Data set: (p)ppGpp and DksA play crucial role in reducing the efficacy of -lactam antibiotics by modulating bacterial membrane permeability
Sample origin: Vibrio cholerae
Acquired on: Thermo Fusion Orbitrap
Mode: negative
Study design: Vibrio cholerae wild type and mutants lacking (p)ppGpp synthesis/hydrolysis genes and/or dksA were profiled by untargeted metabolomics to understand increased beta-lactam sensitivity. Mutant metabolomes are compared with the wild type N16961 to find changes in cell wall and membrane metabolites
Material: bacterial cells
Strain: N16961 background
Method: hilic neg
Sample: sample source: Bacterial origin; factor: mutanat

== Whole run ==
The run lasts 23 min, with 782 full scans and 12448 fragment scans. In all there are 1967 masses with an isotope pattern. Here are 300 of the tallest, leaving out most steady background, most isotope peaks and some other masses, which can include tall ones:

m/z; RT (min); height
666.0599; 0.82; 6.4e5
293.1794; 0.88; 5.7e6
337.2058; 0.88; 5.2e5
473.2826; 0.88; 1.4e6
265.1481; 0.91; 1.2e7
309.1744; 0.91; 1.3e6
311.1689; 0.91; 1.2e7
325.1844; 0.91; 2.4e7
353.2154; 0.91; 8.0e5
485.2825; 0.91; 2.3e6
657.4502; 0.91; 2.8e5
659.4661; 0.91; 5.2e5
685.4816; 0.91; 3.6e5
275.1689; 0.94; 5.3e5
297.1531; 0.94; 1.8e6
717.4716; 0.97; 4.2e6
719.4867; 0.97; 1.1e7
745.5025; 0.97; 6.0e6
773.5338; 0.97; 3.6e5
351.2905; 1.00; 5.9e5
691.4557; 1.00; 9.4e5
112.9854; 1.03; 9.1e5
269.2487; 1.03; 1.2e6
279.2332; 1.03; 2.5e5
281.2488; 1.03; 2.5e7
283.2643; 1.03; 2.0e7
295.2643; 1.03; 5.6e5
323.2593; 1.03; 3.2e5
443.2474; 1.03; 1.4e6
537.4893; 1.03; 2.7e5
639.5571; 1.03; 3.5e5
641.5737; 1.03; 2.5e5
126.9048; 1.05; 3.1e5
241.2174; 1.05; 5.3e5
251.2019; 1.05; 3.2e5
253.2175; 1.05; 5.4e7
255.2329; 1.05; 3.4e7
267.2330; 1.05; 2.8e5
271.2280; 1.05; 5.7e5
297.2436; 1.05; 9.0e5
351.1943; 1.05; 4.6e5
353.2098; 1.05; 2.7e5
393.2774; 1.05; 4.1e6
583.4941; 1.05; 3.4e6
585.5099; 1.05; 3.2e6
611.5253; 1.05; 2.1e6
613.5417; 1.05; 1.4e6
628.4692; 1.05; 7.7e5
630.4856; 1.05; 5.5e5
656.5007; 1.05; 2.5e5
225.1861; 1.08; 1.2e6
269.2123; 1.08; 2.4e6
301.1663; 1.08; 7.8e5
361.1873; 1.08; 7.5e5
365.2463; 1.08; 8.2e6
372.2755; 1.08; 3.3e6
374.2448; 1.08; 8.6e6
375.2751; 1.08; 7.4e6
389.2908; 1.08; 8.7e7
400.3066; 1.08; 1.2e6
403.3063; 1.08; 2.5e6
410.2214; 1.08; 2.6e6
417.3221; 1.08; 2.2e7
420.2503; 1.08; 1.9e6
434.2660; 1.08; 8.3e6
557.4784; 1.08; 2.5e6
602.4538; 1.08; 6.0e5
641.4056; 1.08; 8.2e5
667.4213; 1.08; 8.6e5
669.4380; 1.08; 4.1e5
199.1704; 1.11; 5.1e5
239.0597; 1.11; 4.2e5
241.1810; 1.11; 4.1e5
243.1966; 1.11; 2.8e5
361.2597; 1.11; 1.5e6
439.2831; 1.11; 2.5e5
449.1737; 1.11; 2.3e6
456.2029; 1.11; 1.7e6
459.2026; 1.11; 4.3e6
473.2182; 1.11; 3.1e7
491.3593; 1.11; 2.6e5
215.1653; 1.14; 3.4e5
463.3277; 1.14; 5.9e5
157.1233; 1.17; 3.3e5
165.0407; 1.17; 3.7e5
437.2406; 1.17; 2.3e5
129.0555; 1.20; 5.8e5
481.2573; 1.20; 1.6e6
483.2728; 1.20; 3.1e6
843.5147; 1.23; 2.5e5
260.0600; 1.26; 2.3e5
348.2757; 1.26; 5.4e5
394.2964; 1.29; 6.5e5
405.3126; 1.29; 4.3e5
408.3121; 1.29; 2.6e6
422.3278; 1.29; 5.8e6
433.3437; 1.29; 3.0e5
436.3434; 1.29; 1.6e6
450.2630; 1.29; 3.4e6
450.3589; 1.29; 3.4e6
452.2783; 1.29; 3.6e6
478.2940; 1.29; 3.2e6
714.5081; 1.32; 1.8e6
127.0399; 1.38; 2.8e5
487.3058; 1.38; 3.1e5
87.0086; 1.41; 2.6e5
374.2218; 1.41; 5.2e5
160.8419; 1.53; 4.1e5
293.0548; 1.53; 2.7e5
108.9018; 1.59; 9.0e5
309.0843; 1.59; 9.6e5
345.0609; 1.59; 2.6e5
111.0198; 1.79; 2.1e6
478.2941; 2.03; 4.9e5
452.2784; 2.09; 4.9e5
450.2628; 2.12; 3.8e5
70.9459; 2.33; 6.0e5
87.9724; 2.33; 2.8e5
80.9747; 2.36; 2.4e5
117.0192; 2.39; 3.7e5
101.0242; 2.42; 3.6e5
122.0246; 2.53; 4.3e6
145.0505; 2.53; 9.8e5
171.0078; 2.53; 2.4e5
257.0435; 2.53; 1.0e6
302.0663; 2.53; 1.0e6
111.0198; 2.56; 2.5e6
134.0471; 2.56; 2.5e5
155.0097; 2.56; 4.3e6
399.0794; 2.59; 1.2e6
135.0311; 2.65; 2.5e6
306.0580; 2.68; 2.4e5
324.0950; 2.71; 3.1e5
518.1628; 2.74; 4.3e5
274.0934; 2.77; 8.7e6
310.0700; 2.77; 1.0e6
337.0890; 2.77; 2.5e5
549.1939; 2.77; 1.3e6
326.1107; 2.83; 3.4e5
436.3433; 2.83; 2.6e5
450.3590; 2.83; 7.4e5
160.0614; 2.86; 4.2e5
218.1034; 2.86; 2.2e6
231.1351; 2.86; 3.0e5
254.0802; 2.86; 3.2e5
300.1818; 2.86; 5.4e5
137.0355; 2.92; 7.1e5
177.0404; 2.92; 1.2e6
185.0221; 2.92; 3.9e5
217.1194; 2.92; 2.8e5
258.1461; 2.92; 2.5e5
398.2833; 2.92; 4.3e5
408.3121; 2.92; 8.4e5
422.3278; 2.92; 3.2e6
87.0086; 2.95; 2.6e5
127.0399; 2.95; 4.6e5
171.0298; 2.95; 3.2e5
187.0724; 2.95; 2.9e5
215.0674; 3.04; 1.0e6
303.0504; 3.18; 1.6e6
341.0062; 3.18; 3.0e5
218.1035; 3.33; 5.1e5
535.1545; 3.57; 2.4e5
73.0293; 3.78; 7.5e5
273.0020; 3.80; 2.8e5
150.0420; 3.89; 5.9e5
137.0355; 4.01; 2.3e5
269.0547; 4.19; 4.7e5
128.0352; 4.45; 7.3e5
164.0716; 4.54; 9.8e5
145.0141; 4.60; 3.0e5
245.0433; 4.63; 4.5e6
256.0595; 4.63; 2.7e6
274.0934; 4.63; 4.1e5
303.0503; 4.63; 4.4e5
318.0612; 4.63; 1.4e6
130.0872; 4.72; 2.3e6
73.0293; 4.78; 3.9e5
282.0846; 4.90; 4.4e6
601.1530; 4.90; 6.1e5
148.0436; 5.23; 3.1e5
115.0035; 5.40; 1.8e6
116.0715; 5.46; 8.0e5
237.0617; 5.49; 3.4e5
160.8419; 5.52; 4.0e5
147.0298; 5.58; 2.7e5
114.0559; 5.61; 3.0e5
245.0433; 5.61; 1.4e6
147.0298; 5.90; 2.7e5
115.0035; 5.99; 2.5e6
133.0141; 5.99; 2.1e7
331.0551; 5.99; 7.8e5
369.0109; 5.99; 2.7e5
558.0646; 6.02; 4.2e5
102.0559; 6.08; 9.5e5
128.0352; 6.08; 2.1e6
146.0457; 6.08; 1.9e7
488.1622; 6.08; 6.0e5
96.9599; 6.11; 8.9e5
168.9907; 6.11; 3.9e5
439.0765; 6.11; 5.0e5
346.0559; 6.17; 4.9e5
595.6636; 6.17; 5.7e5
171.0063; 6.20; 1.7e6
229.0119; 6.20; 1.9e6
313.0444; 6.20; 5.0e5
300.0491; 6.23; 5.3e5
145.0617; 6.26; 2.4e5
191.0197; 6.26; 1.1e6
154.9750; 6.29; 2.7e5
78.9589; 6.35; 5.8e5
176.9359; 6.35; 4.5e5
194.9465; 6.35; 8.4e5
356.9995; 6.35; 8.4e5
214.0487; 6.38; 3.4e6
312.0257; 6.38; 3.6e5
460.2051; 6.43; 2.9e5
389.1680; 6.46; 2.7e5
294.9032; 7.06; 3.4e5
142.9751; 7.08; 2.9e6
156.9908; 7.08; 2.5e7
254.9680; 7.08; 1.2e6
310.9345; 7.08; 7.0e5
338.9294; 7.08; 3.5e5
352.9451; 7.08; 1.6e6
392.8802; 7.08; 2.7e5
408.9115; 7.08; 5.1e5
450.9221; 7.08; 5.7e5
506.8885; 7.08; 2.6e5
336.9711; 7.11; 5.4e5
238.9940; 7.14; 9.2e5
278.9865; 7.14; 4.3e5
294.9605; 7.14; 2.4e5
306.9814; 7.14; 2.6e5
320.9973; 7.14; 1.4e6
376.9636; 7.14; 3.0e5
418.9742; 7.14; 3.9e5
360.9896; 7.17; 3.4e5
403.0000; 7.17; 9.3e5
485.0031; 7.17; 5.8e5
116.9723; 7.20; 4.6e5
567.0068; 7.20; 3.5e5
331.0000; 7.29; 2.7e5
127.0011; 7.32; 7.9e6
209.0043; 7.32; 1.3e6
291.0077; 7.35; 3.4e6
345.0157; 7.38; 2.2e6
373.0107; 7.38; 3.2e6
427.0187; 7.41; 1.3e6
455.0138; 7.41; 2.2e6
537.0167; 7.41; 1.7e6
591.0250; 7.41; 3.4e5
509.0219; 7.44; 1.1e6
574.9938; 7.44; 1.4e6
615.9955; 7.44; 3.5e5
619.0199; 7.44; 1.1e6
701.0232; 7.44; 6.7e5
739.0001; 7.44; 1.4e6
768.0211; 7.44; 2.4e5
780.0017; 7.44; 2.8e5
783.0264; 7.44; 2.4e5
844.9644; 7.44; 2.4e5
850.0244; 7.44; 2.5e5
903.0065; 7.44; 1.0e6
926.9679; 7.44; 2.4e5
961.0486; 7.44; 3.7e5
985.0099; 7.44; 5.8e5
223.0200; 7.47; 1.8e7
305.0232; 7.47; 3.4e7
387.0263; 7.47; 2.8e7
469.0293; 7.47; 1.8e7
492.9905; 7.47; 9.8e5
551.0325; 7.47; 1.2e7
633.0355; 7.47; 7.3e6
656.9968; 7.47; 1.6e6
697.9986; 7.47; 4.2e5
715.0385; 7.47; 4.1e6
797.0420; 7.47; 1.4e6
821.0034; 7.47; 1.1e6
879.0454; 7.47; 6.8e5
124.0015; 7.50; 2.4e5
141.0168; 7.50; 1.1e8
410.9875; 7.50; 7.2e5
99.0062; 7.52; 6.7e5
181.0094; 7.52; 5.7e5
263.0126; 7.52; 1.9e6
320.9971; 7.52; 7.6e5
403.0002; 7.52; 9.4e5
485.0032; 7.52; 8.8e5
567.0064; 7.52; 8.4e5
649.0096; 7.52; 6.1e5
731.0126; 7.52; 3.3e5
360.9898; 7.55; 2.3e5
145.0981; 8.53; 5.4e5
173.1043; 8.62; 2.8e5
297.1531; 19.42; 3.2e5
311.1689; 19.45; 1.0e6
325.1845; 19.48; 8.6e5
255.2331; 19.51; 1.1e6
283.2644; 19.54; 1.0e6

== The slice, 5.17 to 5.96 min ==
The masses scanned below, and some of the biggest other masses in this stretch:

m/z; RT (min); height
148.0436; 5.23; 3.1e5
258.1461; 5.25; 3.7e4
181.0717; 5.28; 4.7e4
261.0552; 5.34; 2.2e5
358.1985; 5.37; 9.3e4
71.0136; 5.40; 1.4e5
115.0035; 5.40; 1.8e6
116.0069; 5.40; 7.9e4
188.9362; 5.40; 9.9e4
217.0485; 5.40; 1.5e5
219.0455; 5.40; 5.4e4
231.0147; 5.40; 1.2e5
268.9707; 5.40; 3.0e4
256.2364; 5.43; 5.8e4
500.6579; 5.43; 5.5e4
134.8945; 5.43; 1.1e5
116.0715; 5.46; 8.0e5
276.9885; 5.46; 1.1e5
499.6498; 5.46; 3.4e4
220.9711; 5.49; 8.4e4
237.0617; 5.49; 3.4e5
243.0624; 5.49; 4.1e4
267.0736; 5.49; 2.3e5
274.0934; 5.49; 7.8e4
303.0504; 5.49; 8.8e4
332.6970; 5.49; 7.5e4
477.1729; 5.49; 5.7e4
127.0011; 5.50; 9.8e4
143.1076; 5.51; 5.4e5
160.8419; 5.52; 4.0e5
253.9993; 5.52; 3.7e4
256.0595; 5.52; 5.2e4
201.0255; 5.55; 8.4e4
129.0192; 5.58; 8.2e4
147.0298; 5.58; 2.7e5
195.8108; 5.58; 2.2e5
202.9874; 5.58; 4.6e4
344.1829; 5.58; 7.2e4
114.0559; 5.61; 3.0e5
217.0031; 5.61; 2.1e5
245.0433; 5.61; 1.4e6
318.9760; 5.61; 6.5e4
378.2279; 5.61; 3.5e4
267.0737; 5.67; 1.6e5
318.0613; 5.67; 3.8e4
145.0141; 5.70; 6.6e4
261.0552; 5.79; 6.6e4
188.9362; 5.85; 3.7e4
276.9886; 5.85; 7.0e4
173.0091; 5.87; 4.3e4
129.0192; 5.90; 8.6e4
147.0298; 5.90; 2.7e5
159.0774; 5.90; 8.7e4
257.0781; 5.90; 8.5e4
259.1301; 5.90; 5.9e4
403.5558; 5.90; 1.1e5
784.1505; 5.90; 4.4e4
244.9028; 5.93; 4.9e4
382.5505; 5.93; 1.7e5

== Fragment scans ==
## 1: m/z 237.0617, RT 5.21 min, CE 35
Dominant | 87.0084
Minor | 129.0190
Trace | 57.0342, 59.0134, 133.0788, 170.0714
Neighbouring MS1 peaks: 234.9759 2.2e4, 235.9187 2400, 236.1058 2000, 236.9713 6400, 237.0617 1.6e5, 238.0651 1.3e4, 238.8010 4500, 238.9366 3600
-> [M-H]- of C8H14O8; best candidate, uncertain: O=C(O)C(=O)CC(O)C(O)C(O)C(O)CO. Estimated probability 0.51.
Chance of each structure for C8H14O8 [M-H]-:
- 0.51 O=C(O)C(=O)CC(O)C(O)C(O)C(O)CO
- 0.26 3-Deoxy-manno-oct-2-ulosonic acid, O=C(O)C1(O)CC(O)C(O)C(C(O)CO)O1
- 0.23 other
Peak assignments:
- 57.0342 = C3H5O-
- 59.0134 = C2H3O2-
- 87.0084 = C3H3O3-
- 129.0190 = C5H5O4-

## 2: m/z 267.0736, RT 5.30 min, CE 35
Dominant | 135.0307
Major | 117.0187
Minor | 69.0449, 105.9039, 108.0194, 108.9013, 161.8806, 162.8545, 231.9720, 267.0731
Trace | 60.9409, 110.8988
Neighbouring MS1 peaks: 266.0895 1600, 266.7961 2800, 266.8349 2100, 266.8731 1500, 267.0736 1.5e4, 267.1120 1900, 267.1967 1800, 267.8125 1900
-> Composition C10H11N4O5-; not identified further. Estimated probability 0.98.
Peak assignments:
- 69.0449 = C3H5N2-
- 108.0194 = C4H2N3O-
- 117.0187 = C4H5O4-
- 135.0307 = C5H3N4O-
- 267.0731 = C10H11N4O5- (precursor)

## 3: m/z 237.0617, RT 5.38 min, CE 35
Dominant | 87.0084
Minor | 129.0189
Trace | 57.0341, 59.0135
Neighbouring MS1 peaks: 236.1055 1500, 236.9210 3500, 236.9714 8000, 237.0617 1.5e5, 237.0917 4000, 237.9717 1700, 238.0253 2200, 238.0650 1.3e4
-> Composition C8H13O8-; not identified further. Estimated probability 1.00.
Peak assignments:
- 57.0341 = C3H5O-
- 59.0135 = C2H3O2-
- 87.0084 = C3H3O3-
- 129.0189 = C5H5O4-

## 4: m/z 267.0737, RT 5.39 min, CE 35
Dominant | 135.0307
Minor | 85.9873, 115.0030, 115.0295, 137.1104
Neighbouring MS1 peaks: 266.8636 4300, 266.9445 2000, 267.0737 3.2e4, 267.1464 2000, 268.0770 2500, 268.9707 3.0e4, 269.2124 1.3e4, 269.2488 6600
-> Tentative composition C10H11N4O5-. Estimated probability 0.89.
Peak assignments:
- 85.9873 = C2NO3-
- 115.0030 = C4H3O4-
- 135.0307 = C5H3N4O-

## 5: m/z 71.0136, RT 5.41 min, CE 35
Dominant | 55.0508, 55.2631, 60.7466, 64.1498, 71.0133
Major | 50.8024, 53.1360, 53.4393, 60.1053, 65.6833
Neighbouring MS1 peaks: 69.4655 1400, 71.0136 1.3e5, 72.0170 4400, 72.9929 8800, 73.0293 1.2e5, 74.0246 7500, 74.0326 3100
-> Composition C3H3O2-; not identified further. Possibly formed in the source. Much of the strong signal is not assigned to this ion.

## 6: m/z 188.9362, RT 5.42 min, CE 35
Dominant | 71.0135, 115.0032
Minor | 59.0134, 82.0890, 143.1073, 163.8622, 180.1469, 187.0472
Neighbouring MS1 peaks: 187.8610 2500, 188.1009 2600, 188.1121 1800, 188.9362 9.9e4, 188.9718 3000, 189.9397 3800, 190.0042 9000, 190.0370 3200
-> No confident match or formula.

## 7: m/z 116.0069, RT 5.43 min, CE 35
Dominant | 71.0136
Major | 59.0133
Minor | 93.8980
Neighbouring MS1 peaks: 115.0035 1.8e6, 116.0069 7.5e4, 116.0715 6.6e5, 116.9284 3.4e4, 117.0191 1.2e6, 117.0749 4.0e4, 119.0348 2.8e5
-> Tentative composition C4H3O4-. The selected precursor is its M+1 isotope peak. Estimated probability 0.84. The spectrum may be mixed.

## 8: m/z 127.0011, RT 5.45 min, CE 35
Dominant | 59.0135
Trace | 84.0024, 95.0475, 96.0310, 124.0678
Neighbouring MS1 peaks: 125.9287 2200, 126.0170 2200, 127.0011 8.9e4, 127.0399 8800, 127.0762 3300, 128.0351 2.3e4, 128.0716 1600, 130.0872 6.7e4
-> [M+Na-2H]- of C3H6O4; best candidate, uncertain: Glyceric acid, O=C(O)C(O)CO. This ion alone may not settle the call. Estimated probability 0.69.
Peak assignments:
- 59.0135 = C2H3O2- (loss of CHNaO2)

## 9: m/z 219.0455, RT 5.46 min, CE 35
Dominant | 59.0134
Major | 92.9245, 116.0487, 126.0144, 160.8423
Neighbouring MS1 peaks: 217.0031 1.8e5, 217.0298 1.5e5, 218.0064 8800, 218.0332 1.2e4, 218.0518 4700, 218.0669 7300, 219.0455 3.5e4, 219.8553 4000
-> Composition C6H14ClO6-; not identified further. The selected precursor is its M+2 isotope peak.

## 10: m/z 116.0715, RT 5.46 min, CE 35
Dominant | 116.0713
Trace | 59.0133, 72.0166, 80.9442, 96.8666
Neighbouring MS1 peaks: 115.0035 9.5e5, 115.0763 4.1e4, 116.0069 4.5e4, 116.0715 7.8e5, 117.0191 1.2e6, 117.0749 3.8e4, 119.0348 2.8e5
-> Composition C5H10NO2-; not identified further. This scan alone may not settle the call.

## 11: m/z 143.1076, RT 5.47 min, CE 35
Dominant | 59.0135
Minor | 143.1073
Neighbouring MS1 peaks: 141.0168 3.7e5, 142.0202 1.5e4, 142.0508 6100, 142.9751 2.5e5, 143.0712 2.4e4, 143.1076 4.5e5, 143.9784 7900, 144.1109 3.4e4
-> Ion C8H15O2-, likely [M-H]- of C8H16O2; structure open. Estimated probability 0.85.
Chance of each structure for C8H16O2 [M-H]-:
- 0.27 octanoate, CCCCCCCC(=O)O
- 0.06 Hexyl acetate, CCCCCCOC(C)=O
- 0.67 other
Peak assignments:
- 59.0135 = C2H3O2- (loss of C6H12)
- 143.1073 = C8H15O2- (precursor)

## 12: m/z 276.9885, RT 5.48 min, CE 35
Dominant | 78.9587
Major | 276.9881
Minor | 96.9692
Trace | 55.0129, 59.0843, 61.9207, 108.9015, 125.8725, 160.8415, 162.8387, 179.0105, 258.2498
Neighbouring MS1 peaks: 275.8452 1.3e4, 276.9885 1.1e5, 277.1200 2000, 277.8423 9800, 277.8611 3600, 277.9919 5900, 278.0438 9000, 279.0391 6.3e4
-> [M-H]- of C5H12O9P2; a weak lead is 3-Methyl-1,2,3,4-tetrahydroxybutane-1,3-cyclic bisphosphate, CC1(CO)OP(=O)(O)OP(=O)(O)OCC1O or something close to it. Estimated probability 0.70.
Chance of each structure for C5H12O9P2 [M-H]-:
- 0.27 3-Methyl-1,2,3,4-tetrahydroxybutane-1,3-cyclic bisphosphate, CC1(CO)OP(=O)(O)OP(=O)(O)OCC1O
- 0.15 [2-(phosphonooxymethyl)oxolan-3-yl] dihydrogen phosphate, O=P(O)(O)OCC1OCCC1OP(=O)(O)O
- 0.58 other
Peak assignments:
- 78.9587 = O3P-
- 96.9692 = H2O4P-
- 276.9881 = C5H11O9P2- (precursor)

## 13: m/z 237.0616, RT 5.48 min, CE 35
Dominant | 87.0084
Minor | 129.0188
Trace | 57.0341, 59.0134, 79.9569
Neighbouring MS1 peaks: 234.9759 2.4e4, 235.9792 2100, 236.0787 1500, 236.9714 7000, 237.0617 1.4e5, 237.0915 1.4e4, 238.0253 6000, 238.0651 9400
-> [M-H]- of C8H14O8; best candidate, uncertain: O=C(O)C(=O)CC(O)C(O)C(O)C(O)CO. Estimated probability 0.52.
Chance of each structure for C8H14O8 [M-H]-:
- 0.52 O=C(O)C(=O)CC(O)C(O)C(O)C(O)CO
- 0.26 3-Deoxy-manno-oct-2-ulosonic acid, O=C(O)C1(O)CC(O)C(O)C(C(O)CO)O1
- 0.22 other
Peak assignments:
- 59.0134 = C2H3O2-
- 87.0084 = C3H3O3-
- 129.0188 = C5H5O4-

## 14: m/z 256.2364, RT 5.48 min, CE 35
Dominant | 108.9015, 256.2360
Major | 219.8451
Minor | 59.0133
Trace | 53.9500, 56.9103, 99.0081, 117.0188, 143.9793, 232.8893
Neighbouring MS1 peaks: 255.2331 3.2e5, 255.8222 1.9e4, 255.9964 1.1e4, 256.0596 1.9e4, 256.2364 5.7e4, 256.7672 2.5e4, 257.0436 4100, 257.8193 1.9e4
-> Composition C16H31O2-; not identified further. The selected precursor is its M+1 isotope peak. The spectrum may be mixed.

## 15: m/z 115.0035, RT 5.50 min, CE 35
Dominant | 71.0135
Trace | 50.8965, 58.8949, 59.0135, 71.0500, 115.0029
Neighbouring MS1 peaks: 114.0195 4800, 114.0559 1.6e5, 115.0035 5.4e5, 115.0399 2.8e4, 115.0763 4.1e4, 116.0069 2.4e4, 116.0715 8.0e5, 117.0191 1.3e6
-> [M-H]- of C4H4O4; best candidate, uncertain: Fumaric acid, O=C(O)C=CC(=O)O. Estimated probability 0.53.
Chance of each structure for C4H4O4 [M-H]-:
- 0.53 Fumaric acid, O=C(O)C=CC(=O)O
- 0.47 other
Peak assignments:
- 59.0135 = C2H3O2- (loss of C2O2)
- 71.0135 = C3H3O2- (loss of CO2)
- 115.0029 = C4H3O4- (precursor)

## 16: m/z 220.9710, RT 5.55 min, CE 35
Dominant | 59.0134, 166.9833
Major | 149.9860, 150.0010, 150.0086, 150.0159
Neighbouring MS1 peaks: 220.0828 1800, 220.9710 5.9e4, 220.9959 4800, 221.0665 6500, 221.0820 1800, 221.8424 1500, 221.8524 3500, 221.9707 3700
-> Likely inorganic or metal-containing ion. This scan alone may not settle the call. Estimated probability 0.78.

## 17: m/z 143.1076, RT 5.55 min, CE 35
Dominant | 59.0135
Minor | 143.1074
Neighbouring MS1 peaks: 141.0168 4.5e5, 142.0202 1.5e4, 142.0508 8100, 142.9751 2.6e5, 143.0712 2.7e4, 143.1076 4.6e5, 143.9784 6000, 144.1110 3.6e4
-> Ion C8H15O2-, likely [M-H]- of C8H16O2; structure open. Estimated probability 0.74.
Chance of each structure for C8H16O2 [M-H]-:
- 0.25 Hexyl acetate, CCCCCCOC(C)=O
- 0.75 other
Peak assignments:
- 59.0135 = C2H3O2- (loss of C6H12)
- 143.1074 = C8H15O2- (precursor)

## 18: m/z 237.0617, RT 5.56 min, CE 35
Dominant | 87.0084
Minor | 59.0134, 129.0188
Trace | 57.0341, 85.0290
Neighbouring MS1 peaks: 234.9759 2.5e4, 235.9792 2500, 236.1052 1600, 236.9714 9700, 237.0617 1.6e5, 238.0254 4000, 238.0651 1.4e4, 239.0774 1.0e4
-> Composition C8H13O8-; not identified further. Estimated probability 1.00.
Peak assignments:
- 57.0341 = C3H5O-
- 59.0134 = C2H3O2-
- 85.0290 = C4H5O2-
- 87.0084 = C3H3O3-
- 129.0188 = C5H5O4-

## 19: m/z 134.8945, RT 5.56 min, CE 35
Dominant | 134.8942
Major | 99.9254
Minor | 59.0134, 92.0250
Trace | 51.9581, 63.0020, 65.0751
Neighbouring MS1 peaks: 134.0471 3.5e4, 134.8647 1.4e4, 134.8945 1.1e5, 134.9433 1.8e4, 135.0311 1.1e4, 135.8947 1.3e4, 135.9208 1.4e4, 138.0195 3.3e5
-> Unassigned.

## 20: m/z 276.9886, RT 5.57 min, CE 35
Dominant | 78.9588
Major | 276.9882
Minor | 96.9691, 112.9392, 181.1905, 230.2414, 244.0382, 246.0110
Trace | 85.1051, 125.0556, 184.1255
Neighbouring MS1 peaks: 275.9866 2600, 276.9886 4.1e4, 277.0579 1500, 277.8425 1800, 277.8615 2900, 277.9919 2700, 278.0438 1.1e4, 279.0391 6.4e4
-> Likely 3-Methyl-1,2,3,4-tetrahydroxybutane-1,3-cyclic bisphosphate, CC1(CO)OP(=O)(O)OP(=O)(O)OCC1O (C5H12O9P2, [M-H]-). Estimated probability 0.83.
Chance of each structure for C5H12O9P2 [M-H]-:
- 0.83 3-Methyl-1,2,3,4-tetrahydroxybutane-1,3-cyclic bisphosphate, CC1(CO)OP(=O)(O)OP(=O)(O)OCC1O
- 0.17 other
Peak assignments:
- 78.9588 = O3P- metaphosphate
- 96.9691 = H2O4P- dihydrogen phosphate
- 276.9882 = C5H11O9P2- (precursor)

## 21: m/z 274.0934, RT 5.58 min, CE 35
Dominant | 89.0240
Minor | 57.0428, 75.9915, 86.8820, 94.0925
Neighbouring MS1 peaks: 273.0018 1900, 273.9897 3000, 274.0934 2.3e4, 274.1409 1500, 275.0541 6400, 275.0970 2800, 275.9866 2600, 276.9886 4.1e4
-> Ion C11H16NO7-, likely [M-H]- of C11H17NO7; structure open. Estimated probability 0.73.
Chance of each structure for C11H17NO7 [M-H]-:
- 0.35 CC(O)=NC1C2OCC(O2)C(O)C1OC(C)C(=O)O
- 0.65 other
Peak assignments:
- 89.0240 = C3H5O3-

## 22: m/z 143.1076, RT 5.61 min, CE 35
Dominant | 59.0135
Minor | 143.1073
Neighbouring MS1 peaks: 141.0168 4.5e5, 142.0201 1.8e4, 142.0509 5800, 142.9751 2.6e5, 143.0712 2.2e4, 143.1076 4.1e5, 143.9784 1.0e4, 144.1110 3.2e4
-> Ion C8H15O2-, likely [M-H]- of C8H16O2; structure open. Estimated probability 0.81.
Chance of each structure for C8H16O2 [M-H]-:
- 0.25 Hexyl acetate, CCCCCCOC(C)=O
- 0.75 other
Peak assignments:
- 59.0135 = C2H3O2- (loss of C6H12)
- 143.1073 = C8H15O2- (precursor)

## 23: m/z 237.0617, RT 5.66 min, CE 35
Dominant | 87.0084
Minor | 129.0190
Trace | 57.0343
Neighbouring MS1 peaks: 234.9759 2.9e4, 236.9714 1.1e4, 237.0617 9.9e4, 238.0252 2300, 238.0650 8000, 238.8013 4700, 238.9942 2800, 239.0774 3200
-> [M-H]- of C8H14O8; best candidate, uncertain: O=C(O)C(=O)CC(O)C(O)C(O)C(O)CO. Estimated probability 0.52.
Chance of each structure for C8H14O8 [M-H]-:
- 0.52 O=C(O)C(=O)CC(O)C(O)C(O)C(O)CO
- 0.26 3-Deoxy-manno-oct-2-ulosonic acid, O=C(O)C1(O)CC(O)C(O)C(C(O)CO)O1
- 0.22 other
Peak assignments:
- 57.0343 = C3H5O-
- 87.0084 = C3H3O3-
- 129.0190 = C5H5O4-

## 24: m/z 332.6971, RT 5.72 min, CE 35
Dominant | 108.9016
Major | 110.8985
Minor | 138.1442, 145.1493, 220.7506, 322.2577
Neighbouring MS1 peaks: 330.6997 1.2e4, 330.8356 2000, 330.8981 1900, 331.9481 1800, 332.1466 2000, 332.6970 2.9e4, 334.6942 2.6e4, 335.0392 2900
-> Likely inorganic or metal-containing ion. Estimated probability 0.65.

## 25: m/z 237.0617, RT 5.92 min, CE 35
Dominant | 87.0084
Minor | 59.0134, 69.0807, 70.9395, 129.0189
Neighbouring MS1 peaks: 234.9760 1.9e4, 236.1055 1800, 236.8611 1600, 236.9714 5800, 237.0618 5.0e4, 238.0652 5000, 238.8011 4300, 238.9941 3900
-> Composition C8H13O8-; not identified further. Estimated probability 0.99.
Chance of each structure for C8H14O8 [M-H]-:
- 0.31 3-Deoxy-manno-oct-2-ulosonic acid, O=C(O)C1(O)CC(O)C(O)C(C(O)CO)O1
- 0.25 O=C(O)C(=O)CC(O)C(O)C(O)C(O)CO
- 0.44 other
Peak assignments:
- 59.0134 = C2H3O2-
- 87.0084 = C3H3O3-
- 129.0189 = C5H5O4-

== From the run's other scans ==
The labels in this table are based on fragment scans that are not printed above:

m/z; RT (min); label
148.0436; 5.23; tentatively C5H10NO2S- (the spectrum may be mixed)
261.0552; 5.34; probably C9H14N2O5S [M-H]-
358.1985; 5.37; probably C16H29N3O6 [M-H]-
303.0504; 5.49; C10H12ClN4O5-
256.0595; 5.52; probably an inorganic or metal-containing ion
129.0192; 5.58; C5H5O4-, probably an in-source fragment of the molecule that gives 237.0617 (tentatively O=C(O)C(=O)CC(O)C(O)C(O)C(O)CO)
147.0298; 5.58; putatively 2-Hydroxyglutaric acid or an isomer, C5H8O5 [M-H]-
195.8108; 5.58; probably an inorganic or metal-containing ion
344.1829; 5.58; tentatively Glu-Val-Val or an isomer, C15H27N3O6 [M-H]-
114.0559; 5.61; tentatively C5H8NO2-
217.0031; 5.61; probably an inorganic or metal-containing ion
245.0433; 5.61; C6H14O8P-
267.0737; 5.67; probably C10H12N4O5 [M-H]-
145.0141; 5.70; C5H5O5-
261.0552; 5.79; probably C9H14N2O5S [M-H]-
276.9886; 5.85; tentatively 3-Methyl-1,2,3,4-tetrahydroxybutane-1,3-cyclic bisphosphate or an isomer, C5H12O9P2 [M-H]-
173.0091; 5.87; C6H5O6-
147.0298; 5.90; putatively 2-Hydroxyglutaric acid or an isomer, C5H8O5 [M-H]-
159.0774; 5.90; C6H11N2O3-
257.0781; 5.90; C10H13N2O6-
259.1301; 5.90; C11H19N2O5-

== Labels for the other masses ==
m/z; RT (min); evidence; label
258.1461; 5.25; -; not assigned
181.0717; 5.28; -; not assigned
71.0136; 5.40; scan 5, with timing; C3H3O2-, probably an in-source fragment of the molecule that gives 115.0035 (tentatively Fumaric acid)
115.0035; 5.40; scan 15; tentatively Fumaric acid, C4H4O4 [M-H]-
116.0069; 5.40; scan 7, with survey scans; probably an isotope peak of 115.0035
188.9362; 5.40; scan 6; not assigned
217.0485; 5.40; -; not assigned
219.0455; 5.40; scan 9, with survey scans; probably an isotope peak of 217.0485
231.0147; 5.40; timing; probably [2M-H]- of the molecule that gives 115.0035 (tentatively Fumaric acid)
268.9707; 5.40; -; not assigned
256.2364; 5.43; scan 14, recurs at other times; perhaps an isotope peak of C16H31O2- (perhaps background, or a peak's tail)
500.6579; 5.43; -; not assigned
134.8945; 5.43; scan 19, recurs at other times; not assigned (perhaps background, or a peak's tail)
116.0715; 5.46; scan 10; probably C5H10NO2-
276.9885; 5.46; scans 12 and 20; likely 3-Methyl-1,2,3,4-tetrahydroxybutane-1,3-cyclic bisphosphate, C5H12O9P2 [M-H]-
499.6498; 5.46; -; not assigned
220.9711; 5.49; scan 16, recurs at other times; probably an inorganic or metal-containing ion (perhaps background, or a peak's tail)
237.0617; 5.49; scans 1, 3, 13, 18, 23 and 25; tentatively O=C(O)C(=O)CC(O)C(O)C(O)C(O)CO, C8H14O8 [M-H]-
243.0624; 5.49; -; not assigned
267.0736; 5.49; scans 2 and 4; C10H11N4O5-
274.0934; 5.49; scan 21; probably C11H17NO7 [M-H]-
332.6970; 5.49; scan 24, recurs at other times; probably an inorganic or metal-containing ion (perhaps background, or a peak's tail)
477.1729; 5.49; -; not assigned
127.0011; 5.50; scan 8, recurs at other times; tentatively Glyceric acid, C3H6O4 [M+Na-2H]- (perhaps background, or a peak's tail)
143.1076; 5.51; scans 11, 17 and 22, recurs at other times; probably C8H16O2 [M-H]- (perhaps background, or a peak's tail)
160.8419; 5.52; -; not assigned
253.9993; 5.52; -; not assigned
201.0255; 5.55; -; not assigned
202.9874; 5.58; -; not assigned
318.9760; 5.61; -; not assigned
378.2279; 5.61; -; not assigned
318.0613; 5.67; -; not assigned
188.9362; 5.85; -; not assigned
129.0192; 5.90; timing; probably [M-H-H2O]- of the molecule that gives 147.0298 (putatively 2-Hydroxyglutaric acid or an isomer)
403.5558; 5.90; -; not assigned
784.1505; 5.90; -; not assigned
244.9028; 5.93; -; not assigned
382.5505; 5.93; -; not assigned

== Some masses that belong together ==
- At 5.40 min, 3 masses probably come from one molecule, tentatively Fumaric acid (C4H4O4): 115.0035 [M-H]-, 231.0147 [2M-H]- and 71.0136 fragment.
- At 5.49 min, 2 masses probably come from one molecule, tentatively O=C(O)C(=O)CC(O)C(O)C(O)C(O)CO (C8H14O8): 237.0617 [M-H]- and 129.0192 fragment.
- At 5.90 min, 2 masses probably come from one molecule, putatively 2-Hydroxyglutaric acid or an isomer (C5H8O5): 147.0298 [M-H]- and 129.0192 [M-H-H2O]-.